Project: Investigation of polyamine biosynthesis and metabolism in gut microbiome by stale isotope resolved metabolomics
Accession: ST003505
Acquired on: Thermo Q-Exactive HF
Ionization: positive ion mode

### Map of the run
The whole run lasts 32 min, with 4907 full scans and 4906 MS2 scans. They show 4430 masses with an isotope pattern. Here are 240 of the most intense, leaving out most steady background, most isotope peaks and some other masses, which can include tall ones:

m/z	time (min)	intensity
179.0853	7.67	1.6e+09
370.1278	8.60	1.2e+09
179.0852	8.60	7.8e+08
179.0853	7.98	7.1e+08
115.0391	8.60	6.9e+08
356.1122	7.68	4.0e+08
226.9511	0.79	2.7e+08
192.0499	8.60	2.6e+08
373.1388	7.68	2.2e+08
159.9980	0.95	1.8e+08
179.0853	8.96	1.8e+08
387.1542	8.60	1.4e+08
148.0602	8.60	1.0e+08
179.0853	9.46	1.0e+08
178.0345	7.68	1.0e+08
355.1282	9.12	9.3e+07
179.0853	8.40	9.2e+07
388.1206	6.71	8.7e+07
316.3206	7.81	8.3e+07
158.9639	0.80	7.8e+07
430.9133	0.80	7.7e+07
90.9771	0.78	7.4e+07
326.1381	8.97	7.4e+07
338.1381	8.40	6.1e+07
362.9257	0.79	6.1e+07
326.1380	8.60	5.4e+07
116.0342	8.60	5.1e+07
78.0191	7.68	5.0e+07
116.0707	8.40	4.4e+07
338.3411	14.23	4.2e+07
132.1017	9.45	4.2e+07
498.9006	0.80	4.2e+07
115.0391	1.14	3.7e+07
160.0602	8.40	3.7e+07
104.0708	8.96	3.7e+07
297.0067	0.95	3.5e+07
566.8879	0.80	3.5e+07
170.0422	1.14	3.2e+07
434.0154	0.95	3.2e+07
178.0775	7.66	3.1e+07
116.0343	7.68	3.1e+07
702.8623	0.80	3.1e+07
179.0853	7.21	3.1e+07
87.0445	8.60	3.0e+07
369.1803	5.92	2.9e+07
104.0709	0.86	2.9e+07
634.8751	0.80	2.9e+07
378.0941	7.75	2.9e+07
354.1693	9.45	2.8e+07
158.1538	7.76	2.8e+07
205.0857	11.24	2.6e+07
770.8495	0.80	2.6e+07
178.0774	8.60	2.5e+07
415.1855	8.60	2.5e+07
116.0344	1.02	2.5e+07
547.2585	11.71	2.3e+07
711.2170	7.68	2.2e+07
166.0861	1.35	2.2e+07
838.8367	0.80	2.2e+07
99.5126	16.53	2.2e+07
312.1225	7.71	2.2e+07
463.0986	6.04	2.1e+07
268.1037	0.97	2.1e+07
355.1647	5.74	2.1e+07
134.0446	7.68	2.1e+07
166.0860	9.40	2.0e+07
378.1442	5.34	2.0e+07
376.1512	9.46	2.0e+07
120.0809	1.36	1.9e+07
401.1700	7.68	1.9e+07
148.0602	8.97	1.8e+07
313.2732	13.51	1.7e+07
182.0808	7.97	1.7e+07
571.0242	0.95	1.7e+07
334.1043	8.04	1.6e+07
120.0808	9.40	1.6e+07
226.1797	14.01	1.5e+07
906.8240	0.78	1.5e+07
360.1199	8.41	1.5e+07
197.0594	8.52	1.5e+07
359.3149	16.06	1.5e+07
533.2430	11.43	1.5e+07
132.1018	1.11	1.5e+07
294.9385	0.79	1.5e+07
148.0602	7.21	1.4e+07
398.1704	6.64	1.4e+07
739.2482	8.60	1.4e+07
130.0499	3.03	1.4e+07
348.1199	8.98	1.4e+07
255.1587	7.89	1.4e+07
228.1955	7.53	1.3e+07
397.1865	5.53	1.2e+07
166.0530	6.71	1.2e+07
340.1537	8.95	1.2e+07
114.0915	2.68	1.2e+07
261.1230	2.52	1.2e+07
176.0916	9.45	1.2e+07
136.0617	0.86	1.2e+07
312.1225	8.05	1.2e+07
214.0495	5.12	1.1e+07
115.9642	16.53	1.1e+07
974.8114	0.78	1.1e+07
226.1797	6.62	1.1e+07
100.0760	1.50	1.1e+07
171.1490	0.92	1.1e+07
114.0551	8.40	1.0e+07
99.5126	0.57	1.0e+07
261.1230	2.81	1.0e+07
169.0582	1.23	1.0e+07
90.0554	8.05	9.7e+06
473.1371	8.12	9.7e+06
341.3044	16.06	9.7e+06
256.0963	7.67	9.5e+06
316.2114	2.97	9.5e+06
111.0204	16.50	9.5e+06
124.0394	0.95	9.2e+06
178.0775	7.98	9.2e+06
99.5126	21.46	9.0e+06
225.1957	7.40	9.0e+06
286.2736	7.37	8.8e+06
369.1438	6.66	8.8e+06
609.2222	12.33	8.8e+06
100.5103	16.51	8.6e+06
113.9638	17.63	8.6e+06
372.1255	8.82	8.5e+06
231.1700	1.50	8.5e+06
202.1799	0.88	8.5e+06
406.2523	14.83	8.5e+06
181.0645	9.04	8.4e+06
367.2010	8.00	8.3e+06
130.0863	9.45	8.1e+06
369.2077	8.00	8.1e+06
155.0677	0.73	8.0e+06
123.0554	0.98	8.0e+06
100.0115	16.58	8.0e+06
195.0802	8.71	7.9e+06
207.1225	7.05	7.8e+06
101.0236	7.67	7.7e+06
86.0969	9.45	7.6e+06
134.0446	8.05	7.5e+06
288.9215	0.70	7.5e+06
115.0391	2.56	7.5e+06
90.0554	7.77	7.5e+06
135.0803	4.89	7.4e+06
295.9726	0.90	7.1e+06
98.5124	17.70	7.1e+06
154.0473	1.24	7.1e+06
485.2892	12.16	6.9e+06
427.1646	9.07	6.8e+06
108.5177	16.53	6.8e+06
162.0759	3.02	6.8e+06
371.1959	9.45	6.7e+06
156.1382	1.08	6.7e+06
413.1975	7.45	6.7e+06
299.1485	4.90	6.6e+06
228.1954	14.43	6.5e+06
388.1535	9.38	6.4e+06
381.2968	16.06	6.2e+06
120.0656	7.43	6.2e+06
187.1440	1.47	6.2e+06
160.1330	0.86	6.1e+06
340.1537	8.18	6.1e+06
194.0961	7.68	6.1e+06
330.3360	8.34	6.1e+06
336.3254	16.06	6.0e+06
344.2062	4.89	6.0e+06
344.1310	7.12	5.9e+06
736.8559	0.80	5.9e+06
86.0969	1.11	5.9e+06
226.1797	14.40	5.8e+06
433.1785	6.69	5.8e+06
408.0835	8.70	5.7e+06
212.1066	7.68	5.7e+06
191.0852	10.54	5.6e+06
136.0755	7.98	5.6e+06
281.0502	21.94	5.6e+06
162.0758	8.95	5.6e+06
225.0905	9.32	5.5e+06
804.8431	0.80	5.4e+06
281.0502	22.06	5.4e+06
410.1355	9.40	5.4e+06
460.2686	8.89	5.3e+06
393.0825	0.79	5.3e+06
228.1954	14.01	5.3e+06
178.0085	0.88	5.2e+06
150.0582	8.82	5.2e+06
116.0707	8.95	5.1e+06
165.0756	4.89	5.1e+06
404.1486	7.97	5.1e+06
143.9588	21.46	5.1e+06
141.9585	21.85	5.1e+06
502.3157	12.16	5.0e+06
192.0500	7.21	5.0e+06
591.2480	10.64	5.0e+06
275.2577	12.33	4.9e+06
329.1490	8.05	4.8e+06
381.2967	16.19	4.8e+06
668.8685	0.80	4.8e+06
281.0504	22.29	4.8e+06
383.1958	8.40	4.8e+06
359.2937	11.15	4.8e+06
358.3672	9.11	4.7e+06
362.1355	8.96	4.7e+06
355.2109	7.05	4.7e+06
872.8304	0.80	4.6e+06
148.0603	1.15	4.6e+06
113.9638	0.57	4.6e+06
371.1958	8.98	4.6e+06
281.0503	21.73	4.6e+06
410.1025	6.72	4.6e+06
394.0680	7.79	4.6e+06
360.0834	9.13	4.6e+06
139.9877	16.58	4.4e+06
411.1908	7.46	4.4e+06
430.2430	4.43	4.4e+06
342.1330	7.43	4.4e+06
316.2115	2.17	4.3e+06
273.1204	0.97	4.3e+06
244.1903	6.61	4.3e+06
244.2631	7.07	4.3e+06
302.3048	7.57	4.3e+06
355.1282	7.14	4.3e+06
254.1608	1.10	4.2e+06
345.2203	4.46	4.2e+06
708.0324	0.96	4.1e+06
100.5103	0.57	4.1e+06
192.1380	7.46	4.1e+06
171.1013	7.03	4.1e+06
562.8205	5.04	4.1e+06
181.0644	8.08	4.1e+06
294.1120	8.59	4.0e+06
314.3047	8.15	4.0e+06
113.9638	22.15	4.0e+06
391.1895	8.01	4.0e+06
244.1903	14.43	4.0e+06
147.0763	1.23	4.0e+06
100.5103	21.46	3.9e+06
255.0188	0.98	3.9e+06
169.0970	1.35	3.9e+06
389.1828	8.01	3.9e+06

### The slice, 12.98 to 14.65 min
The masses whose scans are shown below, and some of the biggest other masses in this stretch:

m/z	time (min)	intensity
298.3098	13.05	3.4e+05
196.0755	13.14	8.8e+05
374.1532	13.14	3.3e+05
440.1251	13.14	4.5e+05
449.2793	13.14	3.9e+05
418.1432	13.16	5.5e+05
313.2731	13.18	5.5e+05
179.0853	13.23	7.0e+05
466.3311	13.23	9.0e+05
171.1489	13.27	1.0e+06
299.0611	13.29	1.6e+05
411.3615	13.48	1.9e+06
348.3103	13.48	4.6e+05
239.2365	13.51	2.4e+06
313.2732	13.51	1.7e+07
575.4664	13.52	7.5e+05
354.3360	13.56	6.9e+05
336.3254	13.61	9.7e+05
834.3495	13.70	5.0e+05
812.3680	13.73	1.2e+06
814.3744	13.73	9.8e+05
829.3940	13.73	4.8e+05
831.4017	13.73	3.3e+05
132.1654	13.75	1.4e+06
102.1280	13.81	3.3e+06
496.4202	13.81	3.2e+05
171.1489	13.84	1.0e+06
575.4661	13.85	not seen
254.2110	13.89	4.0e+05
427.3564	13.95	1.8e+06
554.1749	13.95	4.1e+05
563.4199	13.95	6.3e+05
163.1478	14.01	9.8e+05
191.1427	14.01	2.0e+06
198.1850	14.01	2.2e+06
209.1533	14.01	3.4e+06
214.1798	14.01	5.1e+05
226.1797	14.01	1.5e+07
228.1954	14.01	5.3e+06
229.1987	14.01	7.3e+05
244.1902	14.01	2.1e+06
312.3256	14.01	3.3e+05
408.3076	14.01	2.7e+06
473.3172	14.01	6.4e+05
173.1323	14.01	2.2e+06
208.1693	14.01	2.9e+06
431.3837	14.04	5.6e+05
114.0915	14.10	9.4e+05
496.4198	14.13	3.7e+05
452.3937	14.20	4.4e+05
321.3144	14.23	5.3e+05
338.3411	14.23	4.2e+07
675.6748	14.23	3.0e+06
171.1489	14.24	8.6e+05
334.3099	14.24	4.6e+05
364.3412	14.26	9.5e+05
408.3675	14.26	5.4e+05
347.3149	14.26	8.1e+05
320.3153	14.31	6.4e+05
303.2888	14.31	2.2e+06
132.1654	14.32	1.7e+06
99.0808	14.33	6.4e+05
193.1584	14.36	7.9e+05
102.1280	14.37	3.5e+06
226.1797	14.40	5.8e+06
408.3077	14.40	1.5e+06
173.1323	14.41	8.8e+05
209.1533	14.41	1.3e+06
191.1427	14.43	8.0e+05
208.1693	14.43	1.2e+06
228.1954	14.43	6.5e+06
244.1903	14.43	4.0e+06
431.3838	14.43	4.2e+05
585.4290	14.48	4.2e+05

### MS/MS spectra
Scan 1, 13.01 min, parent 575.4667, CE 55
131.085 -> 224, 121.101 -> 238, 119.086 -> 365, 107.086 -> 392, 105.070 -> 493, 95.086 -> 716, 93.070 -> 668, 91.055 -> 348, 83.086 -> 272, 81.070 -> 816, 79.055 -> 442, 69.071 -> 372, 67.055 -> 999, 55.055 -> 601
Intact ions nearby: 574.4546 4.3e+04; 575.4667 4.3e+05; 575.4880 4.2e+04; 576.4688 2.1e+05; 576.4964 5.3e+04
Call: Ion formula probably C36H63O5+. Estimated probability 0.88.
Fragment ions: m/z 55.055 C4H7+; m/z 67.055 C5H7+; m/z 69.071 C5H9+; m/z 79.055 C6H7+; m/z 81.070 C6H9+; m/z 83.086 C6H11+; m/z 91.055 C7H7+; m/z 93.070 C7H9+; m/z 95.086 C7H11+; m/z 105.070 C8H9+; m/z 107.086 C8H11+; m/z 119.086 C9H11+; m/z 121.101 C9H13+; m/z 131.085 C10H11+

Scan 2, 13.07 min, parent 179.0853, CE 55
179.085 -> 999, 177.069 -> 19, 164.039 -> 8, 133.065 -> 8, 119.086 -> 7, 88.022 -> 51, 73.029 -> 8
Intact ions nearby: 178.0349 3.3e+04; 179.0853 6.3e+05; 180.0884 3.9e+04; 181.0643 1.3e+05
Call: The ion is C14H11+. A better scan would help confirm this.

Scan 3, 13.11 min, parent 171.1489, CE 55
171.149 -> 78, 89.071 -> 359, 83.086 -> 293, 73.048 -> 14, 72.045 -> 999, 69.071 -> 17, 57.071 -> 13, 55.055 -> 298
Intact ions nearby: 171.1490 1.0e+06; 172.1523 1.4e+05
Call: Likely formula C9H18N2O ([M+H]+, ion C9H19N2O+). Estimated probability 0.89.
Fragment ions: m/z 55.055 C4H7+; m/z 72.045 C3H6NO+ (loss of C6H13N); m/z 83.086 C6H11+ (loss of C3H8N2O); m/z 89.071 C3H9N2O+ (loss of C6H10); m/z 171.149 C9H19N2O+ (precursor)
Structure candidates for C9H18N2O [M+H]+, most likely first: 3-Cyclohexyl-1,1-dimethylurea, CN(C)C(=O)NC1CCCCC1, p=0.28; other, p=0.72

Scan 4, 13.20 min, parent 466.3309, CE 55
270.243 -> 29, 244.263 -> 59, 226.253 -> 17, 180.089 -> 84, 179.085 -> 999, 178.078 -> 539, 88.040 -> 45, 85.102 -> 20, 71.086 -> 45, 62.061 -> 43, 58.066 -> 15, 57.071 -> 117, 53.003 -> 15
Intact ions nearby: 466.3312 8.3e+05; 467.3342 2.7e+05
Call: The ion is C30H44NO3+. Estimated probability 0.94. Likely class: Fluorenes.
Fragment ions: m/z 57.071 C4H9+; m/z 62.061 C2H8NO+; m/z 71.086 C5H11+; m/z 88.040 C3H6NO2+; m/z 178.078 C14H10+•; m/z 179.085 C14H11+; m/z 244.263 C15H34NO+

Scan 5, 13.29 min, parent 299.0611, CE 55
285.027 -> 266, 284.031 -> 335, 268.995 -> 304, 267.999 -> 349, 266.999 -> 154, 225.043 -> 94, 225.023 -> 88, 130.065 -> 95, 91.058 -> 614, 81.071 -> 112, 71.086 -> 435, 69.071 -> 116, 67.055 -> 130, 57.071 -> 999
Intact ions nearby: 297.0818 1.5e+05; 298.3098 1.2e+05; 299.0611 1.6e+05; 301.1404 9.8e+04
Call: By mass alone: 130.065 C9H8N+.

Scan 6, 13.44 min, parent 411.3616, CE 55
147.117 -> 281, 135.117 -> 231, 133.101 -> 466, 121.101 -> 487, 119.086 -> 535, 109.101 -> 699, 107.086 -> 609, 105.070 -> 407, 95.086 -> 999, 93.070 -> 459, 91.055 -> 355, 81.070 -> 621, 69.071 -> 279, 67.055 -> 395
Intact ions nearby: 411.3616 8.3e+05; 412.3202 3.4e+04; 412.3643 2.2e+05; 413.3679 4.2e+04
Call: The ion is C29H47O+. Estimated probability 1.00.
Fragment ions: m/z 67.055 C5H7+; m/z 69.071 C5H9+; m/z 81.070 C6H9+; m/z 91.055 C7H7+; m/z 93.070 C7H9+; m/z 95.086 C7H11+; m/z 105.070 C8H9+; m/z 107.086 C8H11+; m/z 109.101 C8H13+; m/z 119.086 C9H11+; m/z 121.101 C9H13+; m/z 133.101 C10H13+; m/z 135.117 C10H15+; m/z 147.117 C11H15+

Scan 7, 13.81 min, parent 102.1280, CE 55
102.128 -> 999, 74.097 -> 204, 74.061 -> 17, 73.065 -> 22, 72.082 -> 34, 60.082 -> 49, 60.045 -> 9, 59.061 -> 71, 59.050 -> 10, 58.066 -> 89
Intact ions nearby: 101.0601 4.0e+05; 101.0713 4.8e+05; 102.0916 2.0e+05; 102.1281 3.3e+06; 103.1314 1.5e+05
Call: Likely Triethylamine, CCN(CC)CC (C6H15N, [M+H]+). Estimated probability 0.80.
Fragment ions: m/z 58.066 C3H8N+ (loss of C3H8); m/z 60.082 C3H10N+ (loss of C3H6); m/z 72.082 C4H10N+ (loss of C2H6); m/z 74.097 C4H12N+ (loss of C2H4); m/z 102.128 C6H16N+ (precursor)
Structure candidates for C6H15N [M+H]+, most likely first: Triethylamine, CCN(CC)CC, p=0.80; other, p=0.20

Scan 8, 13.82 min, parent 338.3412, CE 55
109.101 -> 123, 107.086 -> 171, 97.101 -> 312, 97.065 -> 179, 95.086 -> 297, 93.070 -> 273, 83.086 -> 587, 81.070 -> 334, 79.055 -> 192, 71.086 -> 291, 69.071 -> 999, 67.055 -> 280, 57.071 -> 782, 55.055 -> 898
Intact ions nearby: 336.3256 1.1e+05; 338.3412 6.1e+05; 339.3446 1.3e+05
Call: A weak lead: FA 22:1 amide, C22H43NO, [M+H]+. Estimated probability 0.55.
Fragment ions: m/z 55.055 C4H7+; m/z 57.071 C4H9+; m/z 67.055 C5H7+; m/z 69.071 C5H9+; m/z 71.086 C5H11+; m/z 79.055 C6H7+; m/z 81.070 C6H9+; m/z 83.086 C6H11+; m/z 93.070 C7H9+; m/z 95.086 C7H11+; m/z 97.065 C6H9O+; m/z 97.101 C7H13+; m/z 107.086 C8H11+; m/z 109.101 C8H13+

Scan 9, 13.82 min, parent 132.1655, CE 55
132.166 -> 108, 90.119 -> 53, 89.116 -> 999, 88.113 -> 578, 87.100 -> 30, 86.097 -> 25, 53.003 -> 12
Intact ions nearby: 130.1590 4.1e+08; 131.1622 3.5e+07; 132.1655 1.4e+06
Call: Ion formula probably C8H20N+. The selected precursor is its M+2 isotope peak.

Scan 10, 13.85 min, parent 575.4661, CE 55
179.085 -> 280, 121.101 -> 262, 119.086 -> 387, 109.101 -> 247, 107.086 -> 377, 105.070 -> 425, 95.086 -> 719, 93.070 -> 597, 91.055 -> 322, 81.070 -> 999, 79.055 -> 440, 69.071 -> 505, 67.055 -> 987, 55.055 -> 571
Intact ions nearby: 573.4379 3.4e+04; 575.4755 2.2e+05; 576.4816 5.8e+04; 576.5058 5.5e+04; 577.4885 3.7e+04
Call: By mass alone: 121.101 C9H13+, 119.086 C9H11+, 109.101 C8H13+, 107.086 C8H11+, 105.070 C8H9+, 95.086 C7H11+, 93.070 C7H9+, 91.055 C7H7+, 81.070 C6H9+, 79.055 C6H7+. Commonly read as 91.055 (benzyl or tropylium), though other structures fit.

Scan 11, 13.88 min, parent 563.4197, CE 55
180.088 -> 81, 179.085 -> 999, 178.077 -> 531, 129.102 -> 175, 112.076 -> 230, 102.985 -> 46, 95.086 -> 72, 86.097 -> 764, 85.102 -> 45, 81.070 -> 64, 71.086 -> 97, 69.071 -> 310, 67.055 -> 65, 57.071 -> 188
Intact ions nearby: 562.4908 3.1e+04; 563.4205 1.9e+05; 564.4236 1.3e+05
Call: By mass alone: 129.102 C6H13N2O+, 112.076 C6H10NO+, 95.086 C7H11+, 86.097 C5H12N+, 81.070 C6H9+. Commonly read as 86.097 (leucine or isoleucine immonium), though other structures fit.

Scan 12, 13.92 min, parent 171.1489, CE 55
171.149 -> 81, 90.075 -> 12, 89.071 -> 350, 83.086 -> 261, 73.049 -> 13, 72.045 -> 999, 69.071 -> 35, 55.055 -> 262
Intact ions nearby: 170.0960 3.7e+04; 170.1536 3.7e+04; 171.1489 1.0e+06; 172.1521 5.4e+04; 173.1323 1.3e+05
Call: Likely formula C9H18N2O ([M+H]+, ion C9H19N2O+). Estimated probability 0.89.
Fragment ions: m/z 55.055 C4H7+; m/z 72.045 C3H6NO+ (loss of C6H13N); m/z 83.086 C6H11+ (loss of C3H8N2O); m/z 89.071 C3H9N2O+ (loss of C6H10); m/z 171.149 C9H19N2O+ (precursor)
Structure candidates for C9H18N2O [M+H]+, most likely first: 3-Cyclohexyl-1,1-dimethylurea, CN(C)C(=O)NC1CCCCC1, p=0.28; other, p=0.72

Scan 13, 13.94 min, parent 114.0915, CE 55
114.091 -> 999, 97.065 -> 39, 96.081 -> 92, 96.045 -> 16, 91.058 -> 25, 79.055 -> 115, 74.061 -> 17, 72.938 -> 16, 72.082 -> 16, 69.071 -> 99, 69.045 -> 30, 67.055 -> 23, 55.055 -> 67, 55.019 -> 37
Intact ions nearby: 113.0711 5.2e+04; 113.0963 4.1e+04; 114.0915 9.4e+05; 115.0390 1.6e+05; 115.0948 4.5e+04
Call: Tentatively Caprolactam, OC1=NCCCCC1 (C6H11NO, [M+H]+). Estimated probability 0.70.
Fragment ions: m/z 55.019 C3H3O+ (loss of C3H9N); m/z 55.055 C4H7+ (loss of C2H5NO); m/z 67.055 C5H7+ (loss of CH5NO); m/z 69.071 C5H9+ (loss of CH3NO); m/z 72.082 C4H10N+ (loss of C2H2O); m/z 74.061 C3H8NO+ (loss of C3H4); m/z 79.055 C6H7+ (loss of H2O + NH3); m/z 96.081 C6H10N+ (loss of H2O); m/z 97.065 C6H9O+ (loss of NH3); m/z 114.091 C6H12NO+ (precursor)
Structure candidates for C6H11NO [M+H]+, most likely first: Caprolactam, OC1=NCCCCC1, p=0.70; Cyclohexanone oxime, ON=C1CCCCC1, p=0.07; other, p=0.23

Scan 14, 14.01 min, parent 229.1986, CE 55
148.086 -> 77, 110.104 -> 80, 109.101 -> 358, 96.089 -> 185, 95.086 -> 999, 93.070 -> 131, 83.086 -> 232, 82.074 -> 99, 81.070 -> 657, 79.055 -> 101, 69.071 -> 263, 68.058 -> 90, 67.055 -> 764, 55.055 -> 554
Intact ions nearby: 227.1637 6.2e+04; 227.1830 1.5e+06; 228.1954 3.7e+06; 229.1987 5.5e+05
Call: The ion is C13H26NO2+. The selected precursor is its M+1 isotope peak. Estimated probability 0.98.

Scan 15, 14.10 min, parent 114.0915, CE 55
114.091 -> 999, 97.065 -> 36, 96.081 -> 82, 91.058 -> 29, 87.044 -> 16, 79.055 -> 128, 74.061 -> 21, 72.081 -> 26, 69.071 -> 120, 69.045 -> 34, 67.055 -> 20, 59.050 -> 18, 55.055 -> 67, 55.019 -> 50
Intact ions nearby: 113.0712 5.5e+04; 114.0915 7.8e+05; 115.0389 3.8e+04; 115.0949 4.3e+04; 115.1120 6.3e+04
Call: Tentatively Caprolactam, OC1=NCCCCC1 (C6H11NO, [M+H]+). Estimated probability 0.70.
Fragment ions: m/z 55.019 C3H3O+ (loss of C3H9N); m/z 55.055 C4H7+ (loss of C2H5NO); m/z 59.050 C3H7O+ (loss of C3H5N); m/z 67.055 C5H7+ (loss of CH5NO); m/z 69.071 C5H9+ (loss of CH3NO); m/z 72.081 C4H10N+ (loss of C2H2O); m/z 74.061 C3H8NO+ (loss of C3H4); m/z 79.055 C6H7+ (loss of H2O + NH3); m/z 96.081 C6H10N+ (loss of H2O); m/z 97.065 C6H9O+ (loss of NH3); m/z 114.091 C6H12NO+ (precursor)
Structure candidates for C6H11NO [M+H]+, most likely first: Caprolactam, OC1=NCCCCC1, p=0.70; Cyclohexanone oxime, ON=C1CCCCC1, p=0.07; other, p=0.23

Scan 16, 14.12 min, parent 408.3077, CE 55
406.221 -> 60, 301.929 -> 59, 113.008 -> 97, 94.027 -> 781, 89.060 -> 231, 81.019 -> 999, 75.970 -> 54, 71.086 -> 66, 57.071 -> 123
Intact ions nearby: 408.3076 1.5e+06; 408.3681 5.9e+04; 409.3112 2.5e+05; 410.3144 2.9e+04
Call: By mass alone: 89.060 C4H9O2+. Commonly read as 89.060 (polyethylene glycol unit), though other structures fit. Candidate ion formulas, none certain: C22H43NNaO4+ 0.08.

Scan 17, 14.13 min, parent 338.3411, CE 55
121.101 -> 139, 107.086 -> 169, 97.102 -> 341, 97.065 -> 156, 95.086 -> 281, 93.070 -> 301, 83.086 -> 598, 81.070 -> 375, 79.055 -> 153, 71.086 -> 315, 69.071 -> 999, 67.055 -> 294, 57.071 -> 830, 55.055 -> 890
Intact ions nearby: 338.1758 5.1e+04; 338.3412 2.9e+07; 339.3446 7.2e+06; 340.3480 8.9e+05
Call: A weak lead: FA 22:1 amide, C22H43NO, [M+H]+. Estimated probability 0.50.
Fragment ions: m/z 55.055 C4H7+; m/z 57.071 C4H9+; m/z 67.055 C5H7+; m/z 69.071 C5H9+; m/z 71.086 C5H11+; m/z 79.055 C6H7+; m/z 81.070 C6H9+; m/z 83.086 C6H11+; m/z 93.070 C7H9+; m/z 95.086 C7H11+; m/z 97.065 C6H9O+; m/z 97.102 C7H13+; m/z 107.086 C8H11+; m/z 121.101 C9H13+

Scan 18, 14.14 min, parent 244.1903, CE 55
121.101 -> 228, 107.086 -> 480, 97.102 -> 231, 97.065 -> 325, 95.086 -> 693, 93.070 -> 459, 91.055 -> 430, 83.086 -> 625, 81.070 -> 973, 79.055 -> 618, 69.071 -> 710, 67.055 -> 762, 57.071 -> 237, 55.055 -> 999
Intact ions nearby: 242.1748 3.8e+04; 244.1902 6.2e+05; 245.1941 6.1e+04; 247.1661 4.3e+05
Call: Likely formula C13H25NO3 ([M+H]+, ion C13H26NO3+). Estimated probability 0.90.
Fragment ions: m/z 55.055 C4H7+; m/z 57.071 C4H9+; m/z 67.055 C5H7+; m/z 69.071 C5H9+; m/z 79.055 C6H7+; m/z 81.070 C6H9+; m/z 83.086 C6H11+; m/z 91.055 C7H7+; m/z 93.070 C7H9+; m/z 95.086 C7H11+; m/z 97.065 C6H9O+; m/z 97.102 C7H13+; m/z 107.086 C8H11+; m/z 121.101 C9H13+

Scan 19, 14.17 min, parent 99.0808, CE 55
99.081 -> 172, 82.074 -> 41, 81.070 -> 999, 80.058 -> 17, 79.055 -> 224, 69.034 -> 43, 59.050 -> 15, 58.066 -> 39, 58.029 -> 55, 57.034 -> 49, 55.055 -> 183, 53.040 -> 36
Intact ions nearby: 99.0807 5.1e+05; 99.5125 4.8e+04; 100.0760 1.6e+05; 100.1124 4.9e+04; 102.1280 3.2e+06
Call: Likely formula C6H10O ([M+H]+, ion C6H11O+). Estimated probability 0.78.
Fragment ions: m/z 55.055 C4H7+ (loss of C2H4O); m/z 57.034 C3H5O+ (loss of C3H6); m/z 69.034 C4H5O+ (loss of C2H6); m/z 81.070 C6H9+ (loss of H2O); m/z 99.081 C6H11O+ (precursor)
Structure candidates for C6H10O [M+H]+, most likely first: Cyclohexanone, O=C1CCCCC1, p=0.25; 3-methylcyclopentanone, CC1CCC(=O)C1, p=0.08; 4-hexen-3-one, CC=CC(=O)CC, p=0.07; other, p=0.60

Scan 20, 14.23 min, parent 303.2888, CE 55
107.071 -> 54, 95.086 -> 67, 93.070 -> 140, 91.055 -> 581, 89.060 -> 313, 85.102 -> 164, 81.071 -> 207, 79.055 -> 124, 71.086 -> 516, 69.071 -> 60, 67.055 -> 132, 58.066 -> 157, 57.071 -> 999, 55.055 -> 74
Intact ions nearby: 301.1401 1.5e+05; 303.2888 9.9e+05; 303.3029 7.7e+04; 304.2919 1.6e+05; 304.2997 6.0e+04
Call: [M+H]+ of C18H38O3; a weak lead is 2-(2-tetradecoxyethoxy)ethanol, CCCCCCCCCCCCCCOCCOCCO or something close to it. Estimated probability 0.61.
Fragment ions: m/z 55.055 C4H7+; m/z 57.071 C4H9+; m/z 67.055 C5H7+; m/z 69.071 C5H9+; m/z 71.086 C5H11+; m/z 79.055 C6H7+; m/z 81.071 C6H9+; m/z 85.102 C6H13+; m/z 93.070 C7H9+; m/z 95.086 C7H11+; m/z 107.071 C4H11O3+

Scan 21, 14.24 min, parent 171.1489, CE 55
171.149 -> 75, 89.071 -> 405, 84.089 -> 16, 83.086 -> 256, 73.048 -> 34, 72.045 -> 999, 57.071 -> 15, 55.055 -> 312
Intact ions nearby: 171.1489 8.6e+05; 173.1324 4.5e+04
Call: Likely formula C9H18N2O ([M+H]+, ion C9H19N2O+). Estimated probability 0.89.
Fragment ions: m/z 55.055 C4H7+; m/z 72.045 C3H6NO+ (loss of C6H13N); m/z 83.086 C6H11+ (loss of C3H8N2O); m/z 89.071 C3H9N2O+ (loss of C6H10); m/z 171.149 C9H19N2O+ (precursor)
Structure candidates for C9H18N2O [M+H]+, most likely first: 3-Cyclohexyl-1,1-dimethylurea, CN(C)C(=O)NC1CCCCC1, p=0.28; other, p=0.72

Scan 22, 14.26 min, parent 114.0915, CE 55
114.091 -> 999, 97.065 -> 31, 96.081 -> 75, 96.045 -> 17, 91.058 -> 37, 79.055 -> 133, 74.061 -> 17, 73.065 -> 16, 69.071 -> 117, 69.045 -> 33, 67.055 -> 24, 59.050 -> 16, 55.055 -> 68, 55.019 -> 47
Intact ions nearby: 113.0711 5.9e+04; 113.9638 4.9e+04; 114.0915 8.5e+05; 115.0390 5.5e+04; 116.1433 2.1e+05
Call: Tentatively Caprolactam, OC1=NCCCCC1 (C6H11NO, [M+H]+). Estimated probability 0.70.
Fragment ions: m/z 55.019 C3H3O+ (loss of C3H9N); m/z 55.055 C4H7+ (loss of C2H5NO); m/z 59.050 C3H7O+ (loss of C3H5N); m/z 67.055 C5H7+ (loss of CH5NO); m/z 69.071 C5H9+ (loss of CH3NO); m/z 73.065 C4H9O+ (loss of C2H3N); m/z 74.061 C3H8NO+ (loss of C3H4); m/z 79.055 C6H7+ (loss of H2O + NH3); m/z 96.081 C6H10N+ (loss of H2O); m/z 97.065 C6H9O+ (loss of NH3); m/z 114.091 C6H12NO+ (precursor)
Structure candidates for C6H11NO [M+H]+, most likely first: Caprolactam, OC1=NCCCCC1, p=0.70; Cyclohexanone oxime, ON=C1CCCCC1, p=0.07; other, p=0.23

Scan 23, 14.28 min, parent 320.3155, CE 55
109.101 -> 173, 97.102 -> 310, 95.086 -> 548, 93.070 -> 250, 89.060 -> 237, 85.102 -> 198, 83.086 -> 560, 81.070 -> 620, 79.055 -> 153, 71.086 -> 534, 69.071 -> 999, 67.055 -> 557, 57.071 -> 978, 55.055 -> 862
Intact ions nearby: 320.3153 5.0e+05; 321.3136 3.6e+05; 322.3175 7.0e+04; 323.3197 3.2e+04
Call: Elutes with scan 20, and the two masses fit one molecule, C18H38O3, as [M+H]+ there and [M+NH4]+ here. The ion is then C18H42NO3+.
Fragment ions: m/z 55.055 C4H7+; m/z 57.071 C4H9+; m/z 67.055 C5H7+; m/z 69.071 C5H9+; m/z 71.086 C5H11+; m/z 79.055 C6H7+; m/z 81.070 C6H9+; m/z 83.086 C6H11+; m/z 85.102 C6H13+; m/z 93.070 C7H9+; m/z 95.086 C7H11+; m/z 97.102 C7H13+; m/z 109.101 C8H13+
Structure candidates for C18H38O3 [M+NH4]+, most likely first: 1-(1-dodecoxypropan-2-yloxy)propan-2-ol, CCCCCCCCCCCCOCC(C)OCC(C)O, p=0.19; other, p=0.81

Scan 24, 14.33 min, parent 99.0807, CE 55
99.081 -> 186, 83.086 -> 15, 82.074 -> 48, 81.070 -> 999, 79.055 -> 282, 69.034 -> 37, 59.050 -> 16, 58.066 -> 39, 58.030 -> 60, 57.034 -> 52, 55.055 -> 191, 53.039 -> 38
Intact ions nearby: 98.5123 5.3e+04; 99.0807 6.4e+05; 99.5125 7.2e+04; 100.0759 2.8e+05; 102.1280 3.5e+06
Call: Likely formula C6H10O ([M+H]+, ion C6H11O+). Estimated probability 0.78.
Fragment ions: m/z 55.055 C4H7+ (loss of C2H4O); m/z 57.034 C3H5O+ (loss of C3H6); m/z 81.070 C6H9+ (loss of H2O); m/z 99.081 C6H11O+ (precursor)
Structure candidates for C6H10O [M+H]+, most likely first: Cyclohexanone, O=C1CCCCC1, p=0.25; 3-methylcyclopentanone, CC1CCC(=O)C1, p=0.08; 4-hexen-3-one, CC=CC(=O)CC, p=0.07; other, p=0.60

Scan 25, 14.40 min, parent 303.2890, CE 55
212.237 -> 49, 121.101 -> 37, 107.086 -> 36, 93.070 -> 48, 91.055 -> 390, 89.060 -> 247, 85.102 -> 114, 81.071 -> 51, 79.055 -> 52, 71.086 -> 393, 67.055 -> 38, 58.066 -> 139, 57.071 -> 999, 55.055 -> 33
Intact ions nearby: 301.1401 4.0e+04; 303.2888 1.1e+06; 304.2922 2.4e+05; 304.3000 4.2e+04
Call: [M+H]+ of C18H38O3; a weak lead is 2-(2-tetradecoxyethoxy)ethanol, CCCCCCCCCCCCCCOCCOCCO or something close to it. Estimated probability 0.61.
Fragment ions: m/z 57.071 C4H9+; m/z 71.086 C5H11+; m/z 79.055 C6H7+; m/z 81.071 C6H9+; m/z 85.102 C6H13+; m/z 93.070 C7H9+

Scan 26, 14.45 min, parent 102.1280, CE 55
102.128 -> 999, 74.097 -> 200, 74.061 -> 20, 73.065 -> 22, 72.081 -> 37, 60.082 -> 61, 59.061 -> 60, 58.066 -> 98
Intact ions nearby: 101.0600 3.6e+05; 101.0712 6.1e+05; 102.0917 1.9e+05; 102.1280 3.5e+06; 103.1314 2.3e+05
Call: Likely Triethylamine, CCN(CC)CC (C6H15N, [M+H]+). Estimated probability 0.80.
Fragment ions: m/z 58.066 C3H8N+ (loss of C3H8); m/z 60.082 C3H10N+ (loss of C3H6); m/z 72.081 C4H10N+ (loss of C2H6); m/z 74.097 C4H12N+ (loss of C2H4); m/z 102.128 C6H16N+ (precursor)
Structure candidates for C6H15N [M+H]+, most likely first: Triethylamine, CCN(CC)CC, p=0.80; other, p=0.20

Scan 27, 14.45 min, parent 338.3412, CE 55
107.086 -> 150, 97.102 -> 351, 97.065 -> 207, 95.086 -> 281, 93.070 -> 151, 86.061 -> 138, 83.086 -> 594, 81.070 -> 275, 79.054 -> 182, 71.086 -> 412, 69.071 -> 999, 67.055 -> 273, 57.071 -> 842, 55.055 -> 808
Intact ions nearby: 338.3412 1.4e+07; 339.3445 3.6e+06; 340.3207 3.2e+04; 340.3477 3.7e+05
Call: A weak lead: FA 22:1 amide, C22H43NO, [M+H]+. Estimated probability 0.50.
Fragment ions: m/z 55.055 C4H7+; m/z 57.071 C4H9+; m/z 67.055 C5H7+; m/z 69.071 C5H9+; m/z 71.086 C5H11+; m/z 79.054 C6H7+; m/z 81.070 C6H9+; m/z 83.086 C6H11+; m/z 86.061 C4H8NO+; m/z 93.070 C7H9+; m/z 95.086 C7H11+; m/z 97.065 C6H9O+; m/z 97.102 C7H13+; m/z 107.086 C8H11+

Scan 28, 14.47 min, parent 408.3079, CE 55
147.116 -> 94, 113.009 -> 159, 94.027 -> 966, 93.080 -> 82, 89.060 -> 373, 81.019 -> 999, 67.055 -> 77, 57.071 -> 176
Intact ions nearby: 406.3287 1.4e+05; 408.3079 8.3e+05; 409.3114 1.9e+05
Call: By mass alone: 89.060 C4H9O2+. Commonly read as 89.060 (polyethylene glycol unit), though other structures fit. Candidate ion formulas, none certain: C22H43NNaO4+ 0.09.

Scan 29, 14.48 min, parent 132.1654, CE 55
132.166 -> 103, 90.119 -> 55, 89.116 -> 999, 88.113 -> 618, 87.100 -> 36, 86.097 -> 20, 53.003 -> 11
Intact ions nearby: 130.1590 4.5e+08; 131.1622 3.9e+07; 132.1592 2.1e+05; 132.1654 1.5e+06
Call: Ion formula probably C8H20N+. The selected precursor is its M+2 isotope peak.

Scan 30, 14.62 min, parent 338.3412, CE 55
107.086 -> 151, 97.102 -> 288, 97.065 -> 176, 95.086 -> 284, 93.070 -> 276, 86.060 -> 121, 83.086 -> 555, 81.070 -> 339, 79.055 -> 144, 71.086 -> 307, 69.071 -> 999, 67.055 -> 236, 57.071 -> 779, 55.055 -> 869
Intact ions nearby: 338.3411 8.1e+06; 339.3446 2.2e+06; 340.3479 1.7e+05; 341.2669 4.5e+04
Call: A weak lead: FA 22:1 amide, C22H43NO, [M+H]+. Estimated probability 0.50.
Fragment ions: m/z 55.055 C4H7+; m/z 57.071 C4H9+; m/z 67.055 C5H7+; m/z 69.071 C5H9+; m/z 71.086 C5H11+; m/z 79.055 C6H7+; m/z 81.070 C6H9+; m/z 83.086 C6H11+; m/z 86.060 C4H8NO+; m/z 93.070 C7H9+; m/z 95.086 C7H11+; m/z 97.065 C6H9O+; m/z 97.102 C7H13+; m/z 107.086 C8H11+

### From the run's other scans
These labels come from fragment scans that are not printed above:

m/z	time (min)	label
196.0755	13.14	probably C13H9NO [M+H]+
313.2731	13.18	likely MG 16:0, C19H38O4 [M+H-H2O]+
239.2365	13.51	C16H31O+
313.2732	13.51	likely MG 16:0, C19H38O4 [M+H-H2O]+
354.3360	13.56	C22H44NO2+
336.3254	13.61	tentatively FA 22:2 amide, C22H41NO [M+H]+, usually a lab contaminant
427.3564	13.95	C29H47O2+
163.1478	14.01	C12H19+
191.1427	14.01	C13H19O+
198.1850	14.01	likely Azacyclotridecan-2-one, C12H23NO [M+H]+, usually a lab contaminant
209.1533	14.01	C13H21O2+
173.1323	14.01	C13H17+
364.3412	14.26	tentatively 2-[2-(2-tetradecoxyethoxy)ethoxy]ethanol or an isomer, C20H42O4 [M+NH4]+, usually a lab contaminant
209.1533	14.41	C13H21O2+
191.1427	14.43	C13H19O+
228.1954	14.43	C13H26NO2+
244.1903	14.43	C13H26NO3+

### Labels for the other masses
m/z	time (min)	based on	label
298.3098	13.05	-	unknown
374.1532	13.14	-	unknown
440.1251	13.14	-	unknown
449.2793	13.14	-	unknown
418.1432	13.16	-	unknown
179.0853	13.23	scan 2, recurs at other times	probably C14H11+ (perhaps background, or a peak's tail)
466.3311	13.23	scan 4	C30H44NO3+
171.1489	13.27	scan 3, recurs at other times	probably C9H18N2O [M+H]+ (perhaps background, or a peak's tail)
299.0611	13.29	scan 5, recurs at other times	unknown (perhaps background, or a peak's tail)
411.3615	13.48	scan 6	C29H47O+
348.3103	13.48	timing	probably [M+NH4]+ of the molecule that gives 313.2732 (likely MG 16:0)
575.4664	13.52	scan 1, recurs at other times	tentatively C36H63O5+ (perhaps background, or a peak's tail)
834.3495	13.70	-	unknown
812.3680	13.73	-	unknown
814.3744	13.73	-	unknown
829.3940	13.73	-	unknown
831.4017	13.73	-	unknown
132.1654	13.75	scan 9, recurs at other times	perhaps an isotope peak of C8H20N+ (perhaps background, or a peak's tail)
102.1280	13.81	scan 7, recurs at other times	likely Triethylamine, C6H15N [M+H]+, usually a lab contaminant (perhaps background, or a peak's tail)
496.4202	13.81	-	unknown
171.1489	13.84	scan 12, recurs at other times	probably C9H18N2O [M+H]+ (perhaps background, or a peak's tail)
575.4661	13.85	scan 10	unknown
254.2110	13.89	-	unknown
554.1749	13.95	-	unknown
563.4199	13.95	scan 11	unknown
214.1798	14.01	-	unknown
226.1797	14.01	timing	probably [M+H-H2O]+ of the molecule that gives 244.1902 (C13H25NO3)
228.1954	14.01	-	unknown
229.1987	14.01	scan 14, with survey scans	probably an isotope peak of 228.1954
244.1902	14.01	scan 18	probably C13H25NO3 [M+H]+
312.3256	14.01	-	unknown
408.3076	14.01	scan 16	unknown
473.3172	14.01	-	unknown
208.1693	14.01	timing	probably [M+H-2H2O]+ of the molecule that gives 244.1902 (C13H25NO3)
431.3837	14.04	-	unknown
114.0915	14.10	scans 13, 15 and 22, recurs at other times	tentatively Caprolactam, C6H11NO [M+H]+, usually a lab contaminant (perhaps background, or a peak's tail)
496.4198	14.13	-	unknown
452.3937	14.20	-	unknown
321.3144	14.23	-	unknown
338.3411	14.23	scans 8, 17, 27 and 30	tentatively FA 22:1 amide, C22H43NO [M+H]+, usually a lab contaminant
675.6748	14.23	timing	probably [2M+H]+ of the molecule that gives 338.3411 (tentatively FA 22:1 amide), usually a lab contaminant
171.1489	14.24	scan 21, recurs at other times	probably C9H18N2O [M+H]+ (perhaps background, or a peak's tail)
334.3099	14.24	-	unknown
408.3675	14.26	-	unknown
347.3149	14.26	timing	probably [M+H]+ of the molecule that gives 364.3412 (tentatively 2-[2-(2-tetradecoxyethoxy)ethoxy]ethanol or an isomer), usually a lab contaminant
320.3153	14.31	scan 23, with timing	probably [M+NH4]+ of the molecule that gives 303.2888 (tentatively 2-(2-tetradecoxyethoxy)ethanol or an isomer), usually a lab contaminant
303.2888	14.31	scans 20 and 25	tentatively 2-(2-tetradecoxyethoxy)ethanol or an isomer, C18H38O3 [M+H]+, usually a lab contaminant
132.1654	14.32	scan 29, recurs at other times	perhaps an isotope peak of C8H20N+ (perhaps background, or a peak's tail)
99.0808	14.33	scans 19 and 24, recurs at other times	probably C6H10O [M+H]+ (perhaps background, or a peak's tail)
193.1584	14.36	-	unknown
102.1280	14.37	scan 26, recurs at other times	likely Triethylamine, C6H15N [M+H]+, usually a lab contaminant (perhaps background, or a peak's tail)
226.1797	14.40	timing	probably [M+H-H2O]+ of the molecule that gives 244.1903 (C13H25NO3)
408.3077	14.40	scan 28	unknown
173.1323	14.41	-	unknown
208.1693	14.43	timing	probably [M+H-2H2O]+ of the molecule that gives 244.1903 (C13H25NO3)
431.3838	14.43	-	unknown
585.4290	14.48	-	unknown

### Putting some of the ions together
- At 13.51 min, 2 masses probably come from one molecule, likely MG 16:0 (C19H38O4): 313.2732 [M+H-H2O]+ and 348.3103 [M+NH4]+.
- At 14.01 min, 3 masses probably come from one molecule, C13H25NO3: 244.1902 [M+H]+, 226.1797 [M+H-H2O]+ and 208.1693 [M+H-2H2O]+.
- At 14.23 min, 2 masses probably come from one molecule, tentatively FA 22:1 amide (C22H43NO), usually a lab contaminant: 338.3411 [M+H]+ and 675.6748 [2M+H]+.
- At 14.26 min, 2 masses probably come from one molecule, tentatively 2-[2-(2-tetradecoxyethoxy)ethoxy]ethanol or an isomer (C20H42O4), usually a lab contaminant: 364.3412 [M+NH4]+ and 347.3149 [M+H]+.
- At 14.31 min, 2 masses probably come from one molecule, tentatively 2-(2-tetradecoxyethoxy)ethanol or an isomer (C18H38O3), usually a lab contaminant: 303.2888 [M+H]+ and 320.3153 [M+NH4]+.
- At 14.43 min, 3 masses probably come from one molecule, C13H25NO3: 244.1903 [M+H]+, 226.1797 [M+H-H2O]+ and 208.1693 [M+H-2H2O]+.